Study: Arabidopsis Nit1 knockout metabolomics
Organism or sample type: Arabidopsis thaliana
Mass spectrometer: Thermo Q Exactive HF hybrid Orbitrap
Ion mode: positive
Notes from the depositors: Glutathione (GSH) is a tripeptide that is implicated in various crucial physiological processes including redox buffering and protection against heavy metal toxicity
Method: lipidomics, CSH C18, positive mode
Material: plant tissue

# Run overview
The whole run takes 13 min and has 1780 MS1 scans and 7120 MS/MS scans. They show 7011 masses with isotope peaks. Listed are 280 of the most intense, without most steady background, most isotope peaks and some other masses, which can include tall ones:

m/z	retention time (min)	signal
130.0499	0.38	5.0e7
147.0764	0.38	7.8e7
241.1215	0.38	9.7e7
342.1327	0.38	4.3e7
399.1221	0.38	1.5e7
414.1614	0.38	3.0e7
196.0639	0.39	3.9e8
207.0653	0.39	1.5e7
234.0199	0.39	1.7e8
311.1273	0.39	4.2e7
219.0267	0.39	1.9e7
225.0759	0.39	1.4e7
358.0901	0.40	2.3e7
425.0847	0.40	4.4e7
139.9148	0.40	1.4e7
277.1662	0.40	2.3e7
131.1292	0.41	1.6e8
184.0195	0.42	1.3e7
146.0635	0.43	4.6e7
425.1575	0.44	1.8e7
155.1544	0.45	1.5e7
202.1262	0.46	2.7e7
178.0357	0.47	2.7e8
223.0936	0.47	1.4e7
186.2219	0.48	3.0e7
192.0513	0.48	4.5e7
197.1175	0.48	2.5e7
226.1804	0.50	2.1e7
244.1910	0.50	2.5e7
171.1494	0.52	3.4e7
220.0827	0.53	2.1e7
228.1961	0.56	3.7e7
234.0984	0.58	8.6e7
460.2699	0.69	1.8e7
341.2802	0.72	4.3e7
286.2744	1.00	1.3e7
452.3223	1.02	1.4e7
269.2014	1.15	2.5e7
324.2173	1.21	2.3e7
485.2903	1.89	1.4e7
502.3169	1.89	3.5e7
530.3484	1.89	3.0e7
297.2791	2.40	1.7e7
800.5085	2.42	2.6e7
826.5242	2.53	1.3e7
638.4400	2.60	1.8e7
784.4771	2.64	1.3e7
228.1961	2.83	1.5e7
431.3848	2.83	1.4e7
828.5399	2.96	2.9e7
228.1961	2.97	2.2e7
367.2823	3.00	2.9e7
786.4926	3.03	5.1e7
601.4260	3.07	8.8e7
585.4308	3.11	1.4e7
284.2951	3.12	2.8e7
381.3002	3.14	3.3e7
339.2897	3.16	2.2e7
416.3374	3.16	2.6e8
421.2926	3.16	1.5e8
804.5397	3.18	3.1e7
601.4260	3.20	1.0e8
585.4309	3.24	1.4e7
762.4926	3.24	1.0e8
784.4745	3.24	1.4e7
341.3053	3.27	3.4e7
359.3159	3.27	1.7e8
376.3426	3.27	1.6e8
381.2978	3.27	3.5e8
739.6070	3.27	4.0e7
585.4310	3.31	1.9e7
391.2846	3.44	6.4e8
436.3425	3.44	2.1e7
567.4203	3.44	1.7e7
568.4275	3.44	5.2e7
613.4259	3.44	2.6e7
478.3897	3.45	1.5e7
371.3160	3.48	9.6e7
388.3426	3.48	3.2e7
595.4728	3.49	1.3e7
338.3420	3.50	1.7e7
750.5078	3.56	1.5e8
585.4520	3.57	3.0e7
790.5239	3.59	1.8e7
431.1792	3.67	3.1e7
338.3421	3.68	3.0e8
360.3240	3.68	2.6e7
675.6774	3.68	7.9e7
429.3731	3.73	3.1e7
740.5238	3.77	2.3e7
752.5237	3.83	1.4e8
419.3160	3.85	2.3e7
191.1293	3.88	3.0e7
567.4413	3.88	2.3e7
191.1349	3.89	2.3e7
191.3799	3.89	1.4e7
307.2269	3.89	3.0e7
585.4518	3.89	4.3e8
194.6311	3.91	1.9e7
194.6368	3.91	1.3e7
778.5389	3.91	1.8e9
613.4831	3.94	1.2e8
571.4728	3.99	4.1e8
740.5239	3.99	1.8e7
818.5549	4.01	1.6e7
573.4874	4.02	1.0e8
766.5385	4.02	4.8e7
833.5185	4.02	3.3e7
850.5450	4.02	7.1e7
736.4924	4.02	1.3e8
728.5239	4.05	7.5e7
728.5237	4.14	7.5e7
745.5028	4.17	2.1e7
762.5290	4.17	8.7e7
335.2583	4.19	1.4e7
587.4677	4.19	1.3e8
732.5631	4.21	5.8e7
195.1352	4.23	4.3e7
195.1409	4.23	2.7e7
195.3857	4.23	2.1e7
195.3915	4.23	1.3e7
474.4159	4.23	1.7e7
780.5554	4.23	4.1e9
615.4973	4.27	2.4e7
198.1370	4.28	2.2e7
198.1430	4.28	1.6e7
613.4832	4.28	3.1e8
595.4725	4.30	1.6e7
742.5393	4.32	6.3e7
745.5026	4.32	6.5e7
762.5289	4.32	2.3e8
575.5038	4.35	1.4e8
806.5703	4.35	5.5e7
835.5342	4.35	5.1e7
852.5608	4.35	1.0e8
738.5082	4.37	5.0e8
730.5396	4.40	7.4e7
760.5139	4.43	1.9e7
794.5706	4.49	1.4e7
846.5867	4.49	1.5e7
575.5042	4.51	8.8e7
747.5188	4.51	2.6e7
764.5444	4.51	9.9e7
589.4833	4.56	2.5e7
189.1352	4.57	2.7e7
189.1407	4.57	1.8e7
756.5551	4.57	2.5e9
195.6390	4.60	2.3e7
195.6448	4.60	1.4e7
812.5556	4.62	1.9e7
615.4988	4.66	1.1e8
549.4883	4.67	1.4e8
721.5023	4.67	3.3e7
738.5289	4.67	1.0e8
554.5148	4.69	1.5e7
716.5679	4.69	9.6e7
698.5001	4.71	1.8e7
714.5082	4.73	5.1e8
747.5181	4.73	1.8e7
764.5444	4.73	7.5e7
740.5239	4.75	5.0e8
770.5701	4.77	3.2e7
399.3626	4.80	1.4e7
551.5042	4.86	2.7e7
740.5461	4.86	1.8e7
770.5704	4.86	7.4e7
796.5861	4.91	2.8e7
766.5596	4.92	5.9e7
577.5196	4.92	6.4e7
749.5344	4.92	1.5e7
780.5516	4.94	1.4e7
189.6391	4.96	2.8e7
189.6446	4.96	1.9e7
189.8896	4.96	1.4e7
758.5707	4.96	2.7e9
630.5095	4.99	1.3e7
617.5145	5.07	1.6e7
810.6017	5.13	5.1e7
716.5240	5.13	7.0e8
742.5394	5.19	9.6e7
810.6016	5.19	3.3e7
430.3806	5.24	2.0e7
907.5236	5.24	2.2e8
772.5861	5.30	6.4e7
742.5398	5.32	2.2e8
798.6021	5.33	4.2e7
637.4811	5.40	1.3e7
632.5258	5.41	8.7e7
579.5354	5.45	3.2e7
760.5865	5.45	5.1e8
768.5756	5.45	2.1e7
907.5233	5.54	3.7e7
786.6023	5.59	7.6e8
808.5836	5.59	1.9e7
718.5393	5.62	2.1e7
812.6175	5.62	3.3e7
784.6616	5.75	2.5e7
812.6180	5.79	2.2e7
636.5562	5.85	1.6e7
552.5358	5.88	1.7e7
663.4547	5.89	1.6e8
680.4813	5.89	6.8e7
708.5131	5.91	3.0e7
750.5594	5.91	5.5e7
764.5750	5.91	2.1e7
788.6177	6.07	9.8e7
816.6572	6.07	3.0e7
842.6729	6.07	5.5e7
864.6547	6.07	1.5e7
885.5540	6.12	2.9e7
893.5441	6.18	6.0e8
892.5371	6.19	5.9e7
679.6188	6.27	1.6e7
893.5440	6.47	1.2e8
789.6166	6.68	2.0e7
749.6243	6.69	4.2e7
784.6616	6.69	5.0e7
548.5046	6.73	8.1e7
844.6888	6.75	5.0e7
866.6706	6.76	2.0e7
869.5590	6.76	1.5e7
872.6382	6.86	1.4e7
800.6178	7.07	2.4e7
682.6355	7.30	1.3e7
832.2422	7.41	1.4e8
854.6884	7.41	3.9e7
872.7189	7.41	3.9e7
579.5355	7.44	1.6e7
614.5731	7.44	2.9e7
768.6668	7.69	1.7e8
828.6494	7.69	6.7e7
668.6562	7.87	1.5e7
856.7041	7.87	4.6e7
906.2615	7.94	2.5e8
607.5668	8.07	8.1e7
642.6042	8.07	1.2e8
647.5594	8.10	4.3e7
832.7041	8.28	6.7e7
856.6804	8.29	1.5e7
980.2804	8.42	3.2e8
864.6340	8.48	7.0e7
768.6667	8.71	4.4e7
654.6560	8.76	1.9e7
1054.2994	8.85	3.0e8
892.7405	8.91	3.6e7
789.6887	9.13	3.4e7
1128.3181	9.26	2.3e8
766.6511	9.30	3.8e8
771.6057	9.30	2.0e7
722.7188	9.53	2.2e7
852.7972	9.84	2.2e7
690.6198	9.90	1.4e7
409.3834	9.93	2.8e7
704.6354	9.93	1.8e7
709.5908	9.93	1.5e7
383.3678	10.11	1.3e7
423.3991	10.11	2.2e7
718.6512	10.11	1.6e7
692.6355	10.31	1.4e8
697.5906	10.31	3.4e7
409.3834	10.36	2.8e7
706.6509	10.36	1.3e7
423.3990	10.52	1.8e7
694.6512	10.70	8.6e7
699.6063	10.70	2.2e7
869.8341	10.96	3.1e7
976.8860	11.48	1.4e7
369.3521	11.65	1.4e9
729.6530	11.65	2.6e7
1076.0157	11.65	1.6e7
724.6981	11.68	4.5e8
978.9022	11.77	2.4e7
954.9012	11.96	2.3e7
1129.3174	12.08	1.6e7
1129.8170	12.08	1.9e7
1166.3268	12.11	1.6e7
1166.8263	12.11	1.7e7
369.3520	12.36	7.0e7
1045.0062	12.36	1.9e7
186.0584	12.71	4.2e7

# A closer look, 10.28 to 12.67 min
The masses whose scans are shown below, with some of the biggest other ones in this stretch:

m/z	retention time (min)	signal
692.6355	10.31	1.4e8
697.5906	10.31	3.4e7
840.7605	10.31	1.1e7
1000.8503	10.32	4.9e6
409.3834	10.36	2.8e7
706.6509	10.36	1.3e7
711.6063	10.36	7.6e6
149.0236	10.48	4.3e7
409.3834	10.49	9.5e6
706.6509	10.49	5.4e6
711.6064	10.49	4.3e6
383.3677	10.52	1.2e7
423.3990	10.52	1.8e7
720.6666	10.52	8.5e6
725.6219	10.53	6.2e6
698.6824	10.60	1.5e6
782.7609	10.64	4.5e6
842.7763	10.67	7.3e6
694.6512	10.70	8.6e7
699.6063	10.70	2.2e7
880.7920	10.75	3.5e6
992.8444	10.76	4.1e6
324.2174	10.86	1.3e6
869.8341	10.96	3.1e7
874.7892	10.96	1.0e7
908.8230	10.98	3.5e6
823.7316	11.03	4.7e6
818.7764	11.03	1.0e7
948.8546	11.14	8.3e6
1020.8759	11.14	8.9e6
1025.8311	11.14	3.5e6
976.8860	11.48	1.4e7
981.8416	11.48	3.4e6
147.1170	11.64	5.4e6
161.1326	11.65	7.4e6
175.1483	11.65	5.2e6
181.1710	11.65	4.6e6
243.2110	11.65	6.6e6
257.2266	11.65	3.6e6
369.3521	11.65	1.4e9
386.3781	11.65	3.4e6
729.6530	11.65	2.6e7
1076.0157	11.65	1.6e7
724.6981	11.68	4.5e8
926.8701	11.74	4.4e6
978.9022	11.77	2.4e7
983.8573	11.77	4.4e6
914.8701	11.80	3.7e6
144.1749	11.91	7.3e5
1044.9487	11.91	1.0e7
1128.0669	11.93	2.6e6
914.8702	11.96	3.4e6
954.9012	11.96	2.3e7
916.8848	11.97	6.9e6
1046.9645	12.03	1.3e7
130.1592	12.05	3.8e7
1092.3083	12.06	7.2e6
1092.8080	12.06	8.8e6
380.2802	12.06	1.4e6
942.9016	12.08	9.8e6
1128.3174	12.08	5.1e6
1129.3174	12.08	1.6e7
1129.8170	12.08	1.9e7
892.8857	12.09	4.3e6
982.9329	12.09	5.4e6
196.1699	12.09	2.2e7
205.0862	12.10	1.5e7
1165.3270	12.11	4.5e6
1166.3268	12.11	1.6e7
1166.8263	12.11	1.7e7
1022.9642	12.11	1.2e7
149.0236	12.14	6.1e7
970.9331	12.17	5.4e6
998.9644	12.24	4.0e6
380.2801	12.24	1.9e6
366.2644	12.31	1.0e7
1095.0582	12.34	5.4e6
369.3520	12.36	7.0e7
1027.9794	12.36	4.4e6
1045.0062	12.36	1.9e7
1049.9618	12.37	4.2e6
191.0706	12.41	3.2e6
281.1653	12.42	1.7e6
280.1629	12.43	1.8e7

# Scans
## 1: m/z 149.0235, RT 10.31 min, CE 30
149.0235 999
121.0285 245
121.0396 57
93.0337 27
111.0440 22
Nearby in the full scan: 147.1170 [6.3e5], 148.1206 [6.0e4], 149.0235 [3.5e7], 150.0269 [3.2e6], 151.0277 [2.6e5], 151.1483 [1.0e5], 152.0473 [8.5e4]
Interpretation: The ion is C8H5O3+.
Peaks: 149.0235: C8H5O3+ (precursor); 121.0285: C7H5O2+; 93.0337: C6H5O+

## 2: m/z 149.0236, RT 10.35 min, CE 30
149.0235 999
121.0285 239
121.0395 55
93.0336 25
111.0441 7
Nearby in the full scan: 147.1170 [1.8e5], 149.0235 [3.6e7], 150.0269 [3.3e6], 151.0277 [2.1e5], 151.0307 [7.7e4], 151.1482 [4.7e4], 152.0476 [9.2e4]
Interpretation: The ion is C8H5O3+.
Peaks: 149.0235: C8H5O3+ (precursor); 121.0285: C7H5O2+; 93.0336: C6H5O+

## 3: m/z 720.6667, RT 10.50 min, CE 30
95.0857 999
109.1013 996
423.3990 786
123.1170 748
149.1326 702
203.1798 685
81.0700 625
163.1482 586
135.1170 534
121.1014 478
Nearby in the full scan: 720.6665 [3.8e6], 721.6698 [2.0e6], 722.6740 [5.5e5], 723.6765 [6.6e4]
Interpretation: Ion C49H86NO2+, likely [M+NH4]+ of C49H82O2; structure open.
Peaks: 423.3990: C31H51+; 203.1798: C15H23+; 163.1482: C12H19+; 149.1326: C11H17+; 135.1170: C10H15+; 123.1170: C9H15+; 121.1014: C9H13+; 109.1013: C8H13+; 95.0857: C7H11+; 81.0700: C6H9+

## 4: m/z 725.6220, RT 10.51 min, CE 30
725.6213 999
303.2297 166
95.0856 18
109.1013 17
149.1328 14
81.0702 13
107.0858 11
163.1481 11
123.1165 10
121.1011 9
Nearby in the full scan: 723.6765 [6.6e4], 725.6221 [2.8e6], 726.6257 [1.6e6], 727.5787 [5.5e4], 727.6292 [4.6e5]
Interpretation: Comes out with scan 3, and together they fit one molecule, C49H82O2, as [M+NH4]+ there and [M+Na]+ here. So this ion is probably C49H82NaO2+.
Peaks: 725.6213: C49H82NaO2+ (precursor); 303.2297: C18H32NaO2+; 163.1481: C12H19+; 149.1328: C11H17+; 123.1165: C9H15+; 121.1011: C9H13+; 109.1013: C8H13+; 107.0858: C8H11+; 95.0856: C7H11+; 81.0702: C6H9+

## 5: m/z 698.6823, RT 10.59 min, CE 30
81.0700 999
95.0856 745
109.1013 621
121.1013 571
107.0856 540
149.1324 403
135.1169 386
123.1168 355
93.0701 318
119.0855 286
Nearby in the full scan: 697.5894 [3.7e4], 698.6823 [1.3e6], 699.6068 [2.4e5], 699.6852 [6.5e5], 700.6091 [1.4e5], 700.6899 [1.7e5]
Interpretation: Ion C47H88NO2+, likely [M+NH4]+ of C47H84O2; structure open.
Peaks: 149.1324: C11H17+; 135.1169: C10H15+; 123.1168: C9H15+; 121.1013: C9H13+; 119.0855: C9H11+; 109.1013: C8H13+; 107.0856: C8H11+; 95.0856: C7H11+; 93.0701: C7H9+; 81.0700: C6H9+

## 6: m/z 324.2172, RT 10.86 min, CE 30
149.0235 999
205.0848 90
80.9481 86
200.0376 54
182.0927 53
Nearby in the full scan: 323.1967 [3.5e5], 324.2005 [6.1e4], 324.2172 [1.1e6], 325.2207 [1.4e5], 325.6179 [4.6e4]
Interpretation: Ion C18H30NO4+, likely [M+NH4]+ of C18H26O4; structure open.
Peaks: 149.0235: C8H5O3+
Chance of each structure for C18H26O4 [M+NH4]+: 1-O-butyl 2-O-hexyl benzene-1,2-dicarboxylate, CCCCCCOC(=O)c1ccccc1C(=O)OCCCC (12%); something else (88%)

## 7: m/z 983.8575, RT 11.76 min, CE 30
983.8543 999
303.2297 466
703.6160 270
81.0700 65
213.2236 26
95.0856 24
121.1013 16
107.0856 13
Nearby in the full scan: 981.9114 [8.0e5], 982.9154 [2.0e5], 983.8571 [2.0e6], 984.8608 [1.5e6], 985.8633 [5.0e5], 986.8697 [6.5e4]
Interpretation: Small ions: 95.0856 C7H11+, 81.0700 C6H9+. Formula: undetermined. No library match.

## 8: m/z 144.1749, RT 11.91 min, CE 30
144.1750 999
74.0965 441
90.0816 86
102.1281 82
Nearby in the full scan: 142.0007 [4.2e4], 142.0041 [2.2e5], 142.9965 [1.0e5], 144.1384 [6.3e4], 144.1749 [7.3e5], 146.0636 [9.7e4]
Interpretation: Ion C9H22N+, likely [M+H]+ of C9H21N; structure open.
Peaks: 144.1750: C9H22N+ (precursor); 102.1281: C6H16N+; 74.0965: C4H12N+
Chance of each structure for C9H21N [M+H]+: Tripropylamine, CCCN(CCC)CCC (26%); something else (74%)

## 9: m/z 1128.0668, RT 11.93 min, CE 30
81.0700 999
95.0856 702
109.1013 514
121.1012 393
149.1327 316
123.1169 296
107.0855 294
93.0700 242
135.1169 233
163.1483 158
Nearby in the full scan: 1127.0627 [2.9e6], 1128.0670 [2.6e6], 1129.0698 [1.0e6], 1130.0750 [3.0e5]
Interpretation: Small ions: 163.1483 C12H19+, 149.1327 C11H17+, 135.1169 C10H15+, 123.1169 C9H15+, 121.1012 C9H13+, 109.1013 C8H13+, 107.0855 C8H11+, 95.0856 C7H11+, 93.0700 C7H9+, 81.0700 C6H9+. Formula: undetermined. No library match.

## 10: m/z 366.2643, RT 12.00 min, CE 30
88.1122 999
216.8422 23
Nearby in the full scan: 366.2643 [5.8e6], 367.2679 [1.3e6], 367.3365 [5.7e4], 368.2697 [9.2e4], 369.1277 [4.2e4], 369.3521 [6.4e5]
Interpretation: The ion is C21H36NO4+.
Peaks: 88.1122: C5H14N+

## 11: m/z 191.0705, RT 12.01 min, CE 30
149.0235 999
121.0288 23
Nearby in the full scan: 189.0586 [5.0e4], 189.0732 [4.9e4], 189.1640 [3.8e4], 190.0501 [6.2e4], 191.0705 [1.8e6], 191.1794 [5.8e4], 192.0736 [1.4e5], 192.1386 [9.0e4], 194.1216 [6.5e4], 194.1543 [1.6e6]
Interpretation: The ion is C11H11O3+.
Peaks: 149.0235: C8H5O3+
Chance of each structure for C11H12O4 [M+H-H2O]+: 2-propoxycarbonylbenzoic acid, CCCOC(=O)c1ccccc1C(=O)O (40%); something else (60%)

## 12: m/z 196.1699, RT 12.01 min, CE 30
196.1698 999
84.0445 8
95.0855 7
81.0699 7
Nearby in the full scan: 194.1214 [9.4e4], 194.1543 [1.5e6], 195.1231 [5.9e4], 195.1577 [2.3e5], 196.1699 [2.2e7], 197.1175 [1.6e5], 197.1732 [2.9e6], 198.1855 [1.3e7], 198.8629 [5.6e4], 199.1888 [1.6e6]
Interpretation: The ion is C12H22NO+.
Peaks: 196.1698: C12H22NO+ (precursor); 95.0855: C7H11+; 84.0445: C4H6NO+; 81.0699: C6H9+

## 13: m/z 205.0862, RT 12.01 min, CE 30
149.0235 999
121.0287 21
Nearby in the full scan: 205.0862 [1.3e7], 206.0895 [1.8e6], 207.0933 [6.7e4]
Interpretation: The ion is C12H13O3+.
Peaks: 149.0235: C8H5O3+

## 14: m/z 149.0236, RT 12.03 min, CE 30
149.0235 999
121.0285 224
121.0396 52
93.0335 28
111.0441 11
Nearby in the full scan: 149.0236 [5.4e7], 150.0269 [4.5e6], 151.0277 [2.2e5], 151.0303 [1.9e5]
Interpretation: The ion is C8H5O3+.
Peaks: 149.0235: C8H5O3+ (precursor); 121.0285: C7H5O2+; 93.0335: C6H5O+

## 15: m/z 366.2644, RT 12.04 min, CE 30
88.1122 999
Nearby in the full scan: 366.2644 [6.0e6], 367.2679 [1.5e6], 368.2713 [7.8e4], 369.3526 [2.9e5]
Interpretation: The ion is C21H36NO4+.
Peaks: 88.1122: C5H14N+

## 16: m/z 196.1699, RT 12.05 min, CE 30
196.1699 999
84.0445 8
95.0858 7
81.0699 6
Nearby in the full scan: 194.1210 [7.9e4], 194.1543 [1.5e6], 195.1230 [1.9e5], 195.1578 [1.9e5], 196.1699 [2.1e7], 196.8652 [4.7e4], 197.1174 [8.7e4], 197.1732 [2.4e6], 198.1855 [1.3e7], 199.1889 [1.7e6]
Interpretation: The ion is C12H22NO+.
Peaks: 196.1699: C12H22NO+ (precursor); 95.0858: C7H11+; 84.0445: C4H6NO+; 81.0699: C6H9+

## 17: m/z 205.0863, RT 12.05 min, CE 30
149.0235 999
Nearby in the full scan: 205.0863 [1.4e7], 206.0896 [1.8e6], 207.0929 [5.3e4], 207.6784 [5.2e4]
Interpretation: The ion is C12H13O3+.
Peaks: 149.0235: C8H5O3+

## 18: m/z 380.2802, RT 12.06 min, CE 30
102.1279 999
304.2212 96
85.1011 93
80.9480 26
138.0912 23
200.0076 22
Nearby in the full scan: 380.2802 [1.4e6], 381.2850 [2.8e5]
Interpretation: Ion formula probably C22H38NO4+.
Peaks: 102.1279: C6H16N+; 85.1011: C6H13+

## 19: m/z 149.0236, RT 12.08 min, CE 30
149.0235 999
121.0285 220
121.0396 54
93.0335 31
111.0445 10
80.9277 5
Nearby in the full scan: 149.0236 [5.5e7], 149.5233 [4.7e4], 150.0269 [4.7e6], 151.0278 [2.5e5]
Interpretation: The ion is C8H5O3+.
Peaks: 149.0235: C8H5O3+ (precursor); 121.0285: C7H5O2+; 93.0335: C6H5O+

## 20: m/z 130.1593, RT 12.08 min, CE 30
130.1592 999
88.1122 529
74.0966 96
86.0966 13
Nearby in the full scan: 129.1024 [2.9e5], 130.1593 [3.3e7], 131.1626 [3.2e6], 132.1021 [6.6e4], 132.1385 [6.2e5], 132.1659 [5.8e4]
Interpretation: The ion is C8H20N+.
Peaks: 130.1592: C8H20N+ (precursor); 88.1122: C5H14N+; 74.0966: C4H12N+

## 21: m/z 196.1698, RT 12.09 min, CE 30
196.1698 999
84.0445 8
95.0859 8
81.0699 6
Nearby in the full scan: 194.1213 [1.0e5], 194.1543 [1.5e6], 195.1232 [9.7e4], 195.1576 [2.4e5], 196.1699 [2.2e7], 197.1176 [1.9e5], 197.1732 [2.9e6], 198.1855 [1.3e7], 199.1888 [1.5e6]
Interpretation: The ion is C12H22NO+.
Peaks: 196.1698: C12H22NO+ (precursor); 95.0859: C7H11+; 84.0445: C4H6NO+; 81.0699: C6H9+

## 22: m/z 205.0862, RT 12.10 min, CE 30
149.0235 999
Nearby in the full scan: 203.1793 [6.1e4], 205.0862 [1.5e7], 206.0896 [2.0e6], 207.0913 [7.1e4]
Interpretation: The ion is C12H13O3+.
Peaks: 149.0235: C8H5O3+

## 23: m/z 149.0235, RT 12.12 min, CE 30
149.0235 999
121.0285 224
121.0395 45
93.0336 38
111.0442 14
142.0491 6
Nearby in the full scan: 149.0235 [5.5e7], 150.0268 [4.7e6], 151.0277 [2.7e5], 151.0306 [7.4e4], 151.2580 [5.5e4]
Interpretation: The ion is C8H5O3+.
Peaks: 149.0235: C8H5O3+ (precursor); 121.0285: C7H5O2+; 93.0336: C6H5O+

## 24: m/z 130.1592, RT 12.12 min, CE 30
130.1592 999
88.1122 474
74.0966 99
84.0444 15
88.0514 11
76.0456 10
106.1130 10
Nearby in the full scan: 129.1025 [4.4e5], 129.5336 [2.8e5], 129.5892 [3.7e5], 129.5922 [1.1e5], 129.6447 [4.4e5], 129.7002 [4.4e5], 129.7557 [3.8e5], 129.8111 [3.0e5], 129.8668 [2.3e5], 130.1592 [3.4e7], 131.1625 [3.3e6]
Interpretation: The ion is C8H20N+.
Peaks: 130.1592: C8H20N+ (precursor); 88.1122: C5H14N+; 74.0966: C4H12N+

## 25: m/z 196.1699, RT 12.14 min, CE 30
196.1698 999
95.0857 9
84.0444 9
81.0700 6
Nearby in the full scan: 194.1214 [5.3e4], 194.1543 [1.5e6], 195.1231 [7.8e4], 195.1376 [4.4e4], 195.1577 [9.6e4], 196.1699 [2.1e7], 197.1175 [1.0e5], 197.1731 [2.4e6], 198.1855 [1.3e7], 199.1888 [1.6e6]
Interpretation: The ion is C12H22NO+.
Peaks: 196.1698: C12H22NO+ (precursor); 95.0857: C7H11+; 84.0444: C4H6NO+; 81.0700: C6H9+

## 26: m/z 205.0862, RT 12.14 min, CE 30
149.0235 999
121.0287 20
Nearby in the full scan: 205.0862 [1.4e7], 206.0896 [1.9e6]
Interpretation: The ion is C12H13O3+.
Peaks: 149.0235: C8H5O3+
Chance of each structure for C12H14O4 [M+H-H2O]+: Monobutyl phthalate, CCCCOC(=O)c1ccccc1C(=O)O (10%); something else (90%)

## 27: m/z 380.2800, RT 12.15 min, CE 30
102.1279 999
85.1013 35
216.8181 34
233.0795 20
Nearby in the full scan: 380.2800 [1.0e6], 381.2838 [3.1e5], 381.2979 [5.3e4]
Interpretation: The ion is C22H38NO4+.
Peaks: 102.1279: C6H16N+

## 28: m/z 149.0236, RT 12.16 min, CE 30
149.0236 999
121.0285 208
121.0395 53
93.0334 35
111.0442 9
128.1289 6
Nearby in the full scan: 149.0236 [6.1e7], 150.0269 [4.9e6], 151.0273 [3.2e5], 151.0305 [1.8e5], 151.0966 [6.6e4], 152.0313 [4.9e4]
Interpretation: The ion is C8H5O3+.
Peaks: 149.0236: C8H5O3+ (precursor); 121.0285: C7H5O2+; 93.0334: C6H5O+

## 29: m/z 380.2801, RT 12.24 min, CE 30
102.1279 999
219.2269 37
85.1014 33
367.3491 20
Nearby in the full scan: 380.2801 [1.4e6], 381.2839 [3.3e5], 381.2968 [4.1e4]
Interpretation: Ion formula probably C22H38NO4+.
Peaks: 102.1279: C6H16N+

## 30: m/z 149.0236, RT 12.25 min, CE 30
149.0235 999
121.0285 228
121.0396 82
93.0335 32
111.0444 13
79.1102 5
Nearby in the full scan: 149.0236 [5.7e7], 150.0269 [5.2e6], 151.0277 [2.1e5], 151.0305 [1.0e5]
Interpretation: The ion is C8H5O3+.
Peaks: 149.0235: C8H5O3+ (precursor); 121.0285: C7H5O2+; 93.0335: C6H5O+

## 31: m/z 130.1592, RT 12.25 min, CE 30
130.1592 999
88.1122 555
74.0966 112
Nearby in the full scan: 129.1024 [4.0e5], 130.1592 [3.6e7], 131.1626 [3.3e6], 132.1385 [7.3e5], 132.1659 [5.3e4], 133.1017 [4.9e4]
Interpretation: The ion is C8H20N+.
Peaks: 130.1592: C8H20N+ (precursor); 88.1122: C5H14N+; 74.0966: C4H12N+

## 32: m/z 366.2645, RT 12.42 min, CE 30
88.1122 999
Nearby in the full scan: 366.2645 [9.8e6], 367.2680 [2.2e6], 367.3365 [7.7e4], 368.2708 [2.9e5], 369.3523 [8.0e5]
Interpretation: The ion is C21H36NO4+. A better scan would help confirm this.
Peaks: 88.1122: C5H14N+

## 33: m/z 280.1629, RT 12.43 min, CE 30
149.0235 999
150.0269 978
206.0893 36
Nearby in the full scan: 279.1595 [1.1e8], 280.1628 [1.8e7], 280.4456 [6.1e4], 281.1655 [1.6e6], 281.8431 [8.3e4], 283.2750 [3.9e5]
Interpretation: [M+H]+ of C16H22O4; a weak lead is Dibutyl phthalate, CCCCOC(=O)c1ccccc1C(=O)OCCCC or something close to it. What was isolated is the M+1 isotope of that ion.

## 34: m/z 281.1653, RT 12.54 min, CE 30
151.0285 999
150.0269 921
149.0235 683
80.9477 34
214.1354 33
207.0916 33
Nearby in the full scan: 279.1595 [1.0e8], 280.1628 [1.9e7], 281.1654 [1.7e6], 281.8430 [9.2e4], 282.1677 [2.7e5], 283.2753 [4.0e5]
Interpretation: Ion formula probably C16H23O4+. What was isolated is the M+2 isotope of that ion.

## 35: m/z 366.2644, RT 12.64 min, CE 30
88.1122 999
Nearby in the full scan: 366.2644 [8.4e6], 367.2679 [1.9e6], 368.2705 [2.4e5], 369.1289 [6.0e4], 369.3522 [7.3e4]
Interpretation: The ion is C21H36NO4+. A better scan would help confirm this.
Peaks: 88.1122: C5H14N+

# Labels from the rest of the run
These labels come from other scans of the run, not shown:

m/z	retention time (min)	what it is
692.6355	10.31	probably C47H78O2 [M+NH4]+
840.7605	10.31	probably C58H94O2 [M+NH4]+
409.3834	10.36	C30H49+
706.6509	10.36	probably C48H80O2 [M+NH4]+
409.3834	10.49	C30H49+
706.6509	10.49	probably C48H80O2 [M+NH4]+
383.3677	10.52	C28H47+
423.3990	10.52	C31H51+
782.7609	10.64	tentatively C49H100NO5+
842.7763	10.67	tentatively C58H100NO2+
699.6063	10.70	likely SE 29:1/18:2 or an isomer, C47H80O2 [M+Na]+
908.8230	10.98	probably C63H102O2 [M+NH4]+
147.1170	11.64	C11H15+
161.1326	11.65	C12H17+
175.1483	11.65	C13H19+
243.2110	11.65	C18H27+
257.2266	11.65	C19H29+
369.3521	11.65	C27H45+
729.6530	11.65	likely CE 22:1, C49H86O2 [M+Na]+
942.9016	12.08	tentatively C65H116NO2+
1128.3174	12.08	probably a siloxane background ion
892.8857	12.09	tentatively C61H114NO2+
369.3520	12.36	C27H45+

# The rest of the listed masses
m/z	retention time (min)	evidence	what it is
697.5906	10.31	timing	probably [M+Na]+ of the molecule that gives 692.6355 (C47H78O2)
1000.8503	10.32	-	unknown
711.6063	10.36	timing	probably [M+Na]+ of the molecule that gives 706.6509 (C48H80O2)
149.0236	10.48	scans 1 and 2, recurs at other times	C8H5O3+ (perhaps background, or a peak's tail)
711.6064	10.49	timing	probably [M+Na]+ of the molecule that gives 706.6509 (C48H80O2)
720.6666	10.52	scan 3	probably C49H82O2 [M+NH4]+
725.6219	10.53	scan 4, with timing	probably [M+Na]+ of the molecule that gives 720.6666 (C49H82O2)
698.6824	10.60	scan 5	probably C47H84O2 [M+NH4]+
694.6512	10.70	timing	probably [M+NH4]+ of the molecule that gives 699.6063 (likely SE 29:1/18:2 or an isomer)
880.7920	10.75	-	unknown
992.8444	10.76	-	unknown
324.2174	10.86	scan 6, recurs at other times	probably C18H26O4 [M+NH4]+ (perhaps background, or a peak's tail)
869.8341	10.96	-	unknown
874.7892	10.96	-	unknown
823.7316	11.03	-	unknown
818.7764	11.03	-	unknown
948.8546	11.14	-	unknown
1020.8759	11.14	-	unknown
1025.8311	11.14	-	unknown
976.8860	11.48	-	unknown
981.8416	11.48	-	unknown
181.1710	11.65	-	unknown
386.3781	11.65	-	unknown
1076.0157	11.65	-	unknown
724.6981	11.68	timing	probably [M+NH4]+ of the molecule that gives 729.6530 (likely CE 22:1)
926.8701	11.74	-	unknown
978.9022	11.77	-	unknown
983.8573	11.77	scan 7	unknown
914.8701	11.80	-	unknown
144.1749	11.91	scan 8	probably C9H21N [M+H]+
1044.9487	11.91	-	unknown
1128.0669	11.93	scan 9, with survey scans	probably an isotope peak of 1127.0630
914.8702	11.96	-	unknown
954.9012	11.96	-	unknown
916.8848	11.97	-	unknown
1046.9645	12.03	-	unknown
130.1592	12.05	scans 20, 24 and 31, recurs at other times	C8H20N+ (perhaps background, or a peak's tail)
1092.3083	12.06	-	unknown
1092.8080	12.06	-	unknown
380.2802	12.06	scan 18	tentatively C22H38NO4+
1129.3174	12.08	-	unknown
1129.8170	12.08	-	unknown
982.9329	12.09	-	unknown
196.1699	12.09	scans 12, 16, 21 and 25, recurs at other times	C12H22NO+ (perhaps background, or a peak's tail)
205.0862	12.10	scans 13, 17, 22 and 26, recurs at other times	C12H13O3+ (perhaps background, or a peak's tail)
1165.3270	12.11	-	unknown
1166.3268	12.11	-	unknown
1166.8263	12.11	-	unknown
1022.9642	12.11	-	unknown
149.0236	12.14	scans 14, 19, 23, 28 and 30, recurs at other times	C8H5O3+ (perhaps background, or a peak's tail)
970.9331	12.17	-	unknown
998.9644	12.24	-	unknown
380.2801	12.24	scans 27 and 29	C22H38NO4+
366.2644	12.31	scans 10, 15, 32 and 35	C21H36NO4+
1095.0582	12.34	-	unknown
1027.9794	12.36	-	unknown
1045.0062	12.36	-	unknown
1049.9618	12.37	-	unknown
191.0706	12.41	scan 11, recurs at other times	C11H11O3+ (perhaps background, or a peak's tail)
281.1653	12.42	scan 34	perhaps an isotope peak of C16H23O4+
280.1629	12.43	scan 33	perhaps an isotope peak of C16H23O4+

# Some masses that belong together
- At 10.31 min, 2 masses probably come from one molecule, C47H78O2: 692.6355 [M+NH4]+ and 697.5906 [M+Na]+.
- At 10.36 min, 2 masses probably come from one molecule, C48H80O2: 706.6509 [M+NH4]+ and 711.6063 [M+Na]+.
- At 10.49 min, 2 masses probably come from one molecule, C48H80O2: 706.6509 [M+NH4]+ and 711.6064 [M+Na]+.
- At 10.52 min, 2 masses probably come from one molecule, C49H82O2: 720.6666 [M+NH4]+ and 725.6219 [M+Na]+.
- At 10.70 min, 2 masses probably come from one molecule, likely SE 29:1/18:2 or an isomer (C47H80O2): 699.6063 [M+Na]+ and 694.6512 [M+NH4]+.
- At 11.65 min, 2 masses probably come from one molecule, likely CE 22:1 (C49H86O2): 729.6530 [M+Na]+ and 724.6981 [M+NH4]+.